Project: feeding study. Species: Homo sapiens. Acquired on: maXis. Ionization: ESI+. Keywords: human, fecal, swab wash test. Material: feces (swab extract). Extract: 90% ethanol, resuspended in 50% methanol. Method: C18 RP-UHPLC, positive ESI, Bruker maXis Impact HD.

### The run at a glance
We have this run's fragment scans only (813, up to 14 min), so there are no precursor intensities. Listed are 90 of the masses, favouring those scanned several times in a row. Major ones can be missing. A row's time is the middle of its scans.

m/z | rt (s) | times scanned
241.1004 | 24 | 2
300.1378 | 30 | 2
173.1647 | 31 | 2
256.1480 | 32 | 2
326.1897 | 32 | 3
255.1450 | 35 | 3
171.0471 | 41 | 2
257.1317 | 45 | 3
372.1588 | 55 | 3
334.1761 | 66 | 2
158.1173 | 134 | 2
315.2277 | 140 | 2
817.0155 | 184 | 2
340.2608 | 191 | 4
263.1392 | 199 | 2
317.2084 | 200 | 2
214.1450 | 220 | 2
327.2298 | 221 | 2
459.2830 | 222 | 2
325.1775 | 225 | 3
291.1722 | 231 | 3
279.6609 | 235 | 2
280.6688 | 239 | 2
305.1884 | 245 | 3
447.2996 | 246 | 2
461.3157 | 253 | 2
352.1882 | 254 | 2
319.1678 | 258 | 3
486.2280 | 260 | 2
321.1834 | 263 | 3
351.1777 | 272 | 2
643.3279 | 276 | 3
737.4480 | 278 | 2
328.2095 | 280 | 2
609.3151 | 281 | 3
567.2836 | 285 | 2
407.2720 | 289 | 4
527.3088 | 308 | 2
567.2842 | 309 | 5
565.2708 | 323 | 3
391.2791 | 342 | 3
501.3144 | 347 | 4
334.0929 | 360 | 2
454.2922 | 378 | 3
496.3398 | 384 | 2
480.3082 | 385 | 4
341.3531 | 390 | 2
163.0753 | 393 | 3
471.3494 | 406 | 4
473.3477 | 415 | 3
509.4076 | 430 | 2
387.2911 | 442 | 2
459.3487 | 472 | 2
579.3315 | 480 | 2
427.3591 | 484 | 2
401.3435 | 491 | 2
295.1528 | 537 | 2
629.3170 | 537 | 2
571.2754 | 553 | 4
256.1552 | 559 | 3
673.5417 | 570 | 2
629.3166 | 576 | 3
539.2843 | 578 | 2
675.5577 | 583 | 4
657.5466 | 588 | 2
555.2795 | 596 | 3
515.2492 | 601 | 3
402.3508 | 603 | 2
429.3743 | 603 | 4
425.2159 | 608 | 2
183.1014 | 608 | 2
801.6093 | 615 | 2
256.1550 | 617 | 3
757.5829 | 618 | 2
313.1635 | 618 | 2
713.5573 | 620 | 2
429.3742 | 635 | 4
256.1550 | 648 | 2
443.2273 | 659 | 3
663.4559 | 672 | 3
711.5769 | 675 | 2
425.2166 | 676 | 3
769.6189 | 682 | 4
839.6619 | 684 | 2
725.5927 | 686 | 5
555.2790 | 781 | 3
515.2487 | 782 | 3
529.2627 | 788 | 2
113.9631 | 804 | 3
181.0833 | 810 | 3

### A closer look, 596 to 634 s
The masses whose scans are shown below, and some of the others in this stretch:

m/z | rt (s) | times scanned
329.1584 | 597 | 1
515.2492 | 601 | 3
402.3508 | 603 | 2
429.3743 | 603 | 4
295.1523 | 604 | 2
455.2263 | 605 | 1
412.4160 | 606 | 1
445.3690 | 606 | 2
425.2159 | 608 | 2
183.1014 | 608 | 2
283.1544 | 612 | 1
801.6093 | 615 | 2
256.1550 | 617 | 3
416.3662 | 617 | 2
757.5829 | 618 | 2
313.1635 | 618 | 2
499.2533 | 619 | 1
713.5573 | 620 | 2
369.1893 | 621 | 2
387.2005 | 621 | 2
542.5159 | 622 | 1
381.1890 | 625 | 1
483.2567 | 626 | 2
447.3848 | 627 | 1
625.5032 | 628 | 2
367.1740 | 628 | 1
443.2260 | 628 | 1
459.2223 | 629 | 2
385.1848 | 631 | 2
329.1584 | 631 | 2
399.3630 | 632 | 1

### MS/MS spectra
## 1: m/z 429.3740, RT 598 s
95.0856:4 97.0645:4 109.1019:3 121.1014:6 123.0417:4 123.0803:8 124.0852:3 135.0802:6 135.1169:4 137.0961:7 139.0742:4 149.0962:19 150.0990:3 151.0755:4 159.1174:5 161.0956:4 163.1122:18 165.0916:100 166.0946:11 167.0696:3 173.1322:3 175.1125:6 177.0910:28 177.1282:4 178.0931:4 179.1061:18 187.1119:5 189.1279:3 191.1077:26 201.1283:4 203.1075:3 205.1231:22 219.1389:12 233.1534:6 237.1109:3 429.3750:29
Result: Ion formula C29H49O2+; adduct and structure open.
Possible structures (probability):
0.12 Cc1c(C)c2c(c(C)c1O)C=CC(C)(CCCC(C)CCCC(C)CCCC(C)C)O2 as [M+H]+
0.09 Tocopherylquinone, CC1=C(C)C(=O)C(CCC(C)(O)CCCC(C)CCCC(C)CCCC(C)C)=C(C)C1=O as [M+H-H2O]+
0.04 Cc1c(C)c2c(c(C)c1O)CCC(C)(CCCC(C)CCCC(C)CCCC(C)(C)O)O2 as [M+H-H2O]+
0.03 13-hydroxy-alpha-tocopherol, Cc1c(C)c2c(c(C)c1O)CCC(C)(CCCC(C)CCCC(C)CCCC(C)CO)O2 as [M+H-H2O]+
0.72 none of these
Fragment ions:
95.0856 C7H11+
135.0802 C9H11O+
137.0961 C9H13O+
139.0742 C8H11O2+
149.0962 C10H13O+
151.0755 C9H11O2+
159.1174 C12H15+
161.0956 C11H13O+
163.1122 C11H15O+
165.0916 C10H13O2+
175.1125 C12H15O+
177.0910 C11H13O2+
177.1282 C12H17O+
179.1061 C11H15O2+
187.1119 C13H15O+
191.1077 C12H15O2+
205.1231 C13H17O2+
219.1389 C14H19O2+
233.1534 C15H21O2+
429.3750 C29H49O2+ precursor

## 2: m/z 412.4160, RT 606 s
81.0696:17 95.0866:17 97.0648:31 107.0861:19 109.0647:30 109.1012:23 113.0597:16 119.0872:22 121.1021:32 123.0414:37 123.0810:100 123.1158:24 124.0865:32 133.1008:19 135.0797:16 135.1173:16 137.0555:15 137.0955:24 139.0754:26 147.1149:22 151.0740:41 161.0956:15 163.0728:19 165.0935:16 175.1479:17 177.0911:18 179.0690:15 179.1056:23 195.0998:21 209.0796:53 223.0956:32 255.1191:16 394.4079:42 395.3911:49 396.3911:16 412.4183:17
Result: Ion formula probably C26H54NO2+.
Fragment ions:
81.0696 C6H9+
95.0866 C7H11+
97.0648 C6H9O+
107.0861 C8H11+
109.0647 C7H9O+
109.1012 C8H13+
113.0597 C6H9O2+
119.0872 C9H11+
123.1158 C9H15+
133.1008 C10H13+
135.1173 C10H15+
137.0955 C9H13O+
147.1149 C11H15+
175.1479 C13H19+
394.4079 C26H52NO+ (H2O lost)
395.3911 C26H51O2+ (NH3 lost)
412.4183 C26H54NO2+ precursor

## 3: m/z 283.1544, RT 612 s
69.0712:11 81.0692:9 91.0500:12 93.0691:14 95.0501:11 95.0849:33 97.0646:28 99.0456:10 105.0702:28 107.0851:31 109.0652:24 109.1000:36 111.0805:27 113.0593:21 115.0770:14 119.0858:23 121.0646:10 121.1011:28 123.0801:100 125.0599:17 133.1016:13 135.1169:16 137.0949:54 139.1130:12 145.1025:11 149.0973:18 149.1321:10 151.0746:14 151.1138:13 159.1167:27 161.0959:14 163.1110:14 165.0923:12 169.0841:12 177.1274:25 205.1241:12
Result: Likely artemisinin, CC1CCC2C(C)C(=O)OC3OC4(C)CCC1C32OO4 (C15H22O5, [M+H]+).
Possible structures for C15H22O5 [M+H]+ (probability):
0.72 artemisinin, CC1CCC2C(C)C(=O)OC3OC4(C)CCC1C32OO4
0.05 CC1CCC2CC(=O)OC3(C)OC4(C)CCC1C23OO4
0.04 CC1CCC23OOC(C)(O2)C2OC3(C1)C(C)C(=O)C2C
0.03 CC1COC2OC3(C)CCC4C(C)C(=O)CC1C24OO3
0.16 none of these
Fragment ions:
69.0712 C5H9+
81.0692 C6H9+
93.0691 C7H9+
95.0501 C6H7O+
95.0849 C7H11+
97.0646 C6H9O+
99.0456 C5H7O2+
105.0702 C8H9+
107.0851 C8H11+
109.0652 C7H9O+
109.1000 C8H13+
111.0805 C7H11O+
113.0593 C6H9O2+
115.0770 C6H11O2+
119.0858 C9H11+
121.0646 C8H9O+
125.0599 C7H9O2+
133.1016 C10H13+
135.1169 C10H15+
137.0949 C9H13O+
139.1130 C9H15O+
145.1025 C11H13+
149.0973 C10H13O+
149.1321 C11H17+
151.0746 C9H11O2+
159.1167 C12H15+
161.0959 C11H13O+
163.1110 C11H15O+
165.0923 C10H13O2+
169.0841 C9H13O3+
177.1274 C12H17O+
205.1241 C13H17O2+ (C2H6O3 lost)

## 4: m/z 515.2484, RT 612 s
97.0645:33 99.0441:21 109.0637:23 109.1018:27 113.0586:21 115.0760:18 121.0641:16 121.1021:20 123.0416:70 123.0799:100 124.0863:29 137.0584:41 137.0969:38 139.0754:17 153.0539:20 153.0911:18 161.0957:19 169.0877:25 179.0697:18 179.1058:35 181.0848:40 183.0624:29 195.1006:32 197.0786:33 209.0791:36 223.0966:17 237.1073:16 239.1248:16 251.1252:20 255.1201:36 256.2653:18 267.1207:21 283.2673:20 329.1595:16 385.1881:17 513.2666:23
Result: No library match. No confident formula. Fragments with one fitting formula: 109.1018 C8H13+.

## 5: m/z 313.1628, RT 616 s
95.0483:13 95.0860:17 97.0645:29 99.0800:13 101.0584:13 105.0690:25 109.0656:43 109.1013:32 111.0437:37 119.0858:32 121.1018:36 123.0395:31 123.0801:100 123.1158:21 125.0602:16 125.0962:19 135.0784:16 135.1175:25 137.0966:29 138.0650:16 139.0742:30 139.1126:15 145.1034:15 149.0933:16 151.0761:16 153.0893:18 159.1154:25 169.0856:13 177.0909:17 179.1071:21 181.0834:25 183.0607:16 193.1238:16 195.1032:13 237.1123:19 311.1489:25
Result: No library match. Candidate ion formulas, none certain: C16H25O6+ 0.17. Fragments with one fitting formula: 135.1175 C10H15+, 95.0860 C7H11+.

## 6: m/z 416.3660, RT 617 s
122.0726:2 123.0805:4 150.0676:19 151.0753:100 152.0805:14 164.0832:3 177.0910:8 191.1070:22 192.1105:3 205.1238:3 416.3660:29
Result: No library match. Candidate ion formulas, none certain: C26H46N3O+ 0.11.

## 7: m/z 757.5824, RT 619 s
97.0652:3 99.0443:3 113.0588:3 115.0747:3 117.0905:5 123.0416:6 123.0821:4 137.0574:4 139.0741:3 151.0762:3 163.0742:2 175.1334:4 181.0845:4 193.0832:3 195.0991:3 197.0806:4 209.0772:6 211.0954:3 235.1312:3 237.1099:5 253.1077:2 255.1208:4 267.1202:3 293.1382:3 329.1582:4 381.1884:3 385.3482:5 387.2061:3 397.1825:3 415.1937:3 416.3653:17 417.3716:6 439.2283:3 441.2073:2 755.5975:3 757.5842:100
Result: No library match. No confident formula.

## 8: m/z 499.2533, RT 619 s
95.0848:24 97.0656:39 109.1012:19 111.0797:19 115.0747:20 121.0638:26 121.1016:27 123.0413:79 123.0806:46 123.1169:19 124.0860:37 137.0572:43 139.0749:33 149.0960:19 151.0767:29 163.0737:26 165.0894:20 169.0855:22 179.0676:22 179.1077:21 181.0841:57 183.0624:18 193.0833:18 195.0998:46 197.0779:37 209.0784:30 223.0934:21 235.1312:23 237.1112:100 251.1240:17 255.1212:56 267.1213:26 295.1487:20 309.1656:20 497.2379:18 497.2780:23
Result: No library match. Candidate ion formulas, none certain: C23H40NaO10+ 0.11.

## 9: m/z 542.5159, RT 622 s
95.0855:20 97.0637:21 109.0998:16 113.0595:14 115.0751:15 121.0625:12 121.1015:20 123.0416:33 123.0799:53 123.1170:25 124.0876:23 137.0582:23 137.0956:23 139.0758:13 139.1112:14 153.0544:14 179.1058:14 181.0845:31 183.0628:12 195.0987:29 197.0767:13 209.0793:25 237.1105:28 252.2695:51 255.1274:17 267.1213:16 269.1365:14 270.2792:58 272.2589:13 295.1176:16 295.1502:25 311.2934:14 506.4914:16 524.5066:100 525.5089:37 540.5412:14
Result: Ion C33H68NO4+, likely [M+H]+ of C33H67NO4; structure open.
Fragment ions:
95.0855 C7H11+
97.0637 C6H9O+
109.0998 C8H13+
113.0595 C6H9O2+
115.0751 C6H11O2+
123.1170 C9H15+
137.0582 C8H9O2+
137.0956 C9H13O+
139.0758 C8H11O2+
139.1112 C9H15O+
179.1058 C11H15O2+
252.2695 C17H34N+
270.2792 C17H36NO+
272.2589 C16H34NO2+
311.2934 C20H39O2+
506.4914 C33H64NO2+ (2 H2O lost)
524.5066 C33H66NO3+ (H2O lost)

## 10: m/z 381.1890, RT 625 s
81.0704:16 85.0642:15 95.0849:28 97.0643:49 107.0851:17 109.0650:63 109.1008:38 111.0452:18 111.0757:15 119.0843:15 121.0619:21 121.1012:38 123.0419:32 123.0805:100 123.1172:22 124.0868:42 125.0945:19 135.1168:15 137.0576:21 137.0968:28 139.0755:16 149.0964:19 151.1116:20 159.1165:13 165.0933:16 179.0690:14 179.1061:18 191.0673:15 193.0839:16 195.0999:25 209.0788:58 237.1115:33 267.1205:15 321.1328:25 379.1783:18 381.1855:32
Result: Ion C18H30NaO7+, likely [M+Na]+ of C18H30O7; structure open. This scan alone may not settle the call.
Fragment ions:
81.0704 C6H9+
85.0642 C5H9O+
97.0643 C6H9O+
107.0851 C8H11+
109.0650 C7H9O+
109.1008 C8H13+
111.0452 C6H7O2+
121.0619 C6H10NaO+
123.1172 C9H15+
135.1168 C10H15+
137.0576 C6H10NaO2+
137.0968 C9H13O+
139.0755 C8H11O2+
149.0964 C10H13O+
151.1116 C10H15O+
159.1165 C12H15+
191.0673 C9H12NaO3+
321.1328 C15H22NaO6+ (C3H8O lost)

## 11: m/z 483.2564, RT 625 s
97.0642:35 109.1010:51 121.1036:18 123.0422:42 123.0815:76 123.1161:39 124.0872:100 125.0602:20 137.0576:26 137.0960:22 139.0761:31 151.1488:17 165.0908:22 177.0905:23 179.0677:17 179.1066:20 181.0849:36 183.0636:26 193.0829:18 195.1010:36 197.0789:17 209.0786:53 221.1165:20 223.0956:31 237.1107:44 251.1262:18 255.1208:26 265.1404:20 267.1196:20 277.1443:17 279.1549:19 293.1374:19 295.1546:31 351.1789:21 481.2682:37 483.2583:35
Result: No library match. Candidate ion formulas, none certain: C23H40NaO9+ 0.11. Fragments with one fitting formula: 151.1488 C11H19+.

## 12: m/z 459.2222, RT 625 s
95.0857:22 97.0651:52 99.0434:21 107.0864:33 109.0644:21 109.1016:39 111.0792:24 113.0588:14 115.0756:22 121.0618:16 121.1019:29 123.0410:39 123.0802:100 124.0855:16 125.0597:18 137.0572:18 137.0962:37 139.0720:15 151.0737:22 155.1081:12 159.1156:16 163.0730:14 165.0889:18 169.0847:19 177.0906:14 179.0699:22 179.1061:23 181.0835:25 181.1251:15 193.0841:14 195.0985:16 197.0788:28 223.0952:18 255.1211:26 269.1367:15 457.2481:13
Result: Ion formula probably C20H36NaO10+. Another ion of the same compound would help confirm this.
Fragment ions:
95.0857 C7H11+
97.0651 C6H9O+
107.0864 C8H11+
109.0644 C7H9O+
109.1016 C8H13+
115.0756 C6H11O2+
121.0618 C6H10NaO+
125.0597 C7H9O2+
137.0572 C6H10NaO2+
137.0962 C9H13O+
139.0720 C6H12NaO2+
155.1081 C9H15O2+
163.0730 C8H12NaO2+
165.0889 C8H14NaO2+
181.0835 C8H14NaO3+
195.0985 C9H16NaO3+

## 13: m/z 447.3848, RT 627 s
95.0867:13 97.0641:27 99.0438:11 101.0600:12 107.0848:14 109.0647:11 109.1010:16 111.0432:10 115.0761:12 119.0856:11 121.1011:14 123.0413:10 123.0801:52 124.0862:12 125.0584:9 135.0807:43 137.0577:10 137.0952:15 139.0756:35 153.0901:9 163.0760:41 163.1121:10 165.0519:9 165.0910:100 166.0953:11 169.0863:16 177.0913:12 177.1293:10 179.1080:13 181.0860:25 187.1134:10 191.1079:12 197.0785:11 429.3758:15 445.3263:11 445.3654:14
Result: Ion formula C29H51O3+; adduct and structure open.
Fragment ions:
95.0867 C7H11+
97.0641 C6H9O+
99.0438 C5H7O2+
101.0600 C5H9O2+
107.0848 C8H11+
109.0647 C7H9O+
109.1010 C8H13+
111.0432 C6H7O2+
115.0761 C6H11O2+
119.0856 C9H11+
125.0584 C7H9O2+
135.0807 C9H11O+
137.0952 C9H13O+
139.0756 C8H11O2+
153.0901 C9H13O2+
163.0760 C10H11O2+
163.1121 C11H15O+
165.0910 C10H13O2+
169.0863 C9H13O3+
177.0913 C11H13O2+
177.1293 C12H17O+
179.1080 C11H15O2+
181.0860 C10H13O3+
187.1134 C13H15O+
191.1079 C12H15O2+
429.3758 C29H49O2+ (H2O lost)

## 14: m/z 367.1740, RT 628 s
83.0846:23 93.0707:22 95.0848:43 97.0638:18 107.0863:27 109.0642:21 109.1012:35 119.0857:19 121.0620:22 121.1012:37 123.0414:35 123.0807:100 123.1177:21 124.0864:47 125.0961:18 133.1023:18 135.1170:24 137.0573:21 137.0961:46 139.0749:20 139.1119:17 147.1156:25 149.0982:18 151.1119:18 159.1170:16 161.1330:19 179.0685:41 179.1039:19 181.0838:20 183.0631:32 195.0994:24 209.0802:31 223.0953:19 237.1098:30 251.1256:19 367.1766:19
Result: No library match. Candidate ion formulas, none certain: C14H27N2O9+ 0.09. Fragments with one fitting formula: 123.1177 C9H15+, 107.0863 C8H11+, 93.0707 C7H9+, 83.0846 C6H11+.

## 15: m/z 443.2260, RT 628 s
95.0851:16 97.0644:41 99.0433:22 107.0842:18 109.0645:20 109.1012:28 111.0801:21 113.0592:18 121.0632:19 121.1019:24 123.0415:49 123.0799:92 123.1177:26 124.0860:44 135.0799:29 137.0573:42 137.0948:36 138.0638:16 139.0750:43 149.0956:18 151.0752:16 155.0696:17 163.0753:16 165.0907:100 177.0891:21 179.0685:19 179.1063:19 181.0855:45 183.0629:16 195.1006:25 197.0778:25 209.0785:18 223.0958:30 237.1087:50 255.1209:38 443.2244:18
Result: Ion formula probably C20H36NaO9+. This scan alone may not settle the call.
Fragment ions:
95.0851 C7H11+
97.0644 C6H9O+
109.0645 C7H9O+
109.1012 C8H13+
111.0801 C7H11O+
113.0592 C6H9O2+
123.1177 C9H15+
137.0573 C6H10NaO2+
139.0750 C8H11O2+
149.0956 C10H13O+
151.0752 C9H11O2+
163.0753 C10H11O2+
165.0907 C10H13O2+
183.0629 C7H12NaO4+
197.0778 C8H14NaO4+
237.1087 C11H18NaO4+
443.2244 C20H36NaO9+ precursor

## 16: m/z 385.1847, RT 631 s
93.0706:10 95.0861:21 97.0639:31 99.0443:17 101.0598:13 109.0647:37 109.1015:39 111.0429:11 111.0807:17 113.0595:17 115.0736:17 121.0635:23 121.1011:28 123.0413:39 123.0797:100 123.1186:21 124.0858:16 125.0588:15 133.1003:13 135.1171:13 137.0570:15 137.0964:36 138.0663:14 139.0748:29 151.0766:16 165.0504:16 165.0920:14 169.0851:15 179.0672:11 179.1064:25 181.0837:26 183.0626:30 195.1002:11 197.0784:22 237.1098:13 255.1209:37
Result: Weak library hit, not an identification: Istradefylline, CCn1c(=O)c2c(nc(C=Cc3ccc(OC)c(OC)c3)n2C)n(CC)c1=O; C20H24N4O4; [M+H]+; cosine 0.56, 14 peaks. No confident formula. Fragments with one fitting formula: 123.1186 C9H15+, 95.0861 C7H11+, 93.0706 C7H9+.

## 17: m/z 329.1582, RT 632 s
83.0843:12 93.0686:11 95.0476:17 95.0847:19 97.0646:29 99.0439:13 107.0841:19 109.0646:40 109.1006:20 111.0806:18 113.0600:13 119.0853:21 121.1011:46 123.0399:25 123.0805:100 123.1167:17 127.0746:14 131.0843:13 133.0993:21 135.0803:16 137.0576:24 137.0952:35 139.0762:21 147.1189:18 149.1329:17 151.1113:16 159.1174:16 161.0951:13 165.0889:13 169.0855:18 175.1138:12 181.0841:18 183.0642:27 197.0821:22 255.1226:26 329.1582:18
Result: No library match. Candidate ion formulas, none certain: C14H26NaO7+ 0.11. Fragments with one fitting formula: 149.1329 C11H17+, 83.0843 C6H11+.

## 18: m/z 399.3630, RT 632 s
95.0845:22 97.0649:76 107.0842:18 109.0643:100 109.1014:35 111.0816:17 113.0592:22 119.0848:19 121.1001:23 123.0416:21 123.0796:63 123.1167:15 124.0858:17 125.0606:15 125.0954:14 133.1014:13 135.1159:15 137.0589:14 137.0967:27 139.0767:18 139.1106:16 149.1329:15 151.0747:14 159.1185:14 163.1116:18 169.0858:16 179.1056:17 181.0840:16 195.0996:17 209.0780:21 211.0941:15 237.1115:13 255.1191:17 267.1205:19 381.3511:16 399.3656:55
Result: Ion formula probably C28H47O+.
Possible structures for C28H46O [M+H]+ (probability):
0.22 CCC(C)CCCC(C)C1CCC2C3CCC4=CC(=O)CCC4(C)C3CCC12C
0.08 campest-4-en-3-one, CC(C)C(C)CCC(C)C1CCC2C3CCC4=CC(=O)CCC4(C)C3CCC12C
0.05 CC(C)CCCC(C)C1CCC2C3C(C)CC4=CC(=O)CCC4(C)C3CCC12C
0.04 CCC(CCCC(C)C)C1CCC2C3CCC4=CC(=O)CCC4(C)C3CCC12C
0.61 none of these
Fragment ions:
95.0845 C7H11+
97.0649 C6H9O+
107.0842 C8H11+
109.0643 C7H9O+
109.1014 C8H13+
111.0816 C7H11O+
119.0848 C9H11+
123.1167 C9H15+
125.0954 C8H13O+
133.1014 C10H13+
135.1159 C10H15+
137.0967 C9H13O+
139.1106 C9H15O+
149.1329 C11H17+
159.1185 C12H15+
163.1116 C11H15O+
381.3511 C28H45+ (H2O lost)
399.3656 C28H47O+ precursor

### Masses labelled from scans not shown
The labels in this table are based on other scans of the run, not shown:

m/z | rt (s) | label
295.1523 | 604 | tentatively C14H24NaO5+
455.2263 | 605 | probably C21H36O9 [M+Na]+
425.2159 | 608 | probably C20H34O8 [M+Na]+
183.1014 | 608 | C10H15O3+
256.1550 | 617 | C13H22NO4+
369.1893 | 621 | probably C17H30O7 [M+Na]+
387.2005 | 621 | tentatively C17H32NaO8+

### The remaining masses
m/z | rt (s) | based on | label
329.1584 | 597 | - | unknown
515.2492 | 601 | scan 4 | unknown
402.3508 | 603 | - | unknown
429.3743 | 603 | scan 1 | C29H49O2+
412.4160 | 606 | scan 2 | tentatively C26H54NO2+
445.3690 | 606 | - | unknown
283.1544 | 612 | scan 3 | likely artemisinin, C15H22O5 [M+H]+
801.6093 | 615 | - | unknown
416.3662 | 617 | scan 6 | unknown
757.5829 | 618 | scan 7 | unknown
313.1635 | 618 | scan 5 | unknown
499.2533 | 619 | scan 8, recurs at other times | unknown (perhaps background, or a peak's tail)
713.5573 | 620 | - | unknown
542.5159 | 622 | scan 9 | probably C33H67NO4 [M+H]+
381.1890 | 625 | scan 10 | probably C18H30O7 [M+Na]+
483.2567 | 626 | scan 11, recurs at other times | unknown (perhaps background, or a peak's tail)
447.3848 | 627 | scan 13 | C29H51O3+
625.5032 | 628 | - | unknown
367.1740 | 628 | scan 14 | unknown
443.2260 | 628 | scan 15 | tentatively C20H36NaO9+
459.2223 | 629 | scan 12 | tentatively C20H36NaO10+
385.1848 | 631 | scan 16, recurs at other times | unknown (perhaps background, or a peak's tail)
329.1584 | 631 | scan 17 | unknown
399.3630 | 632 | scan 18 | tentatively C28H47O+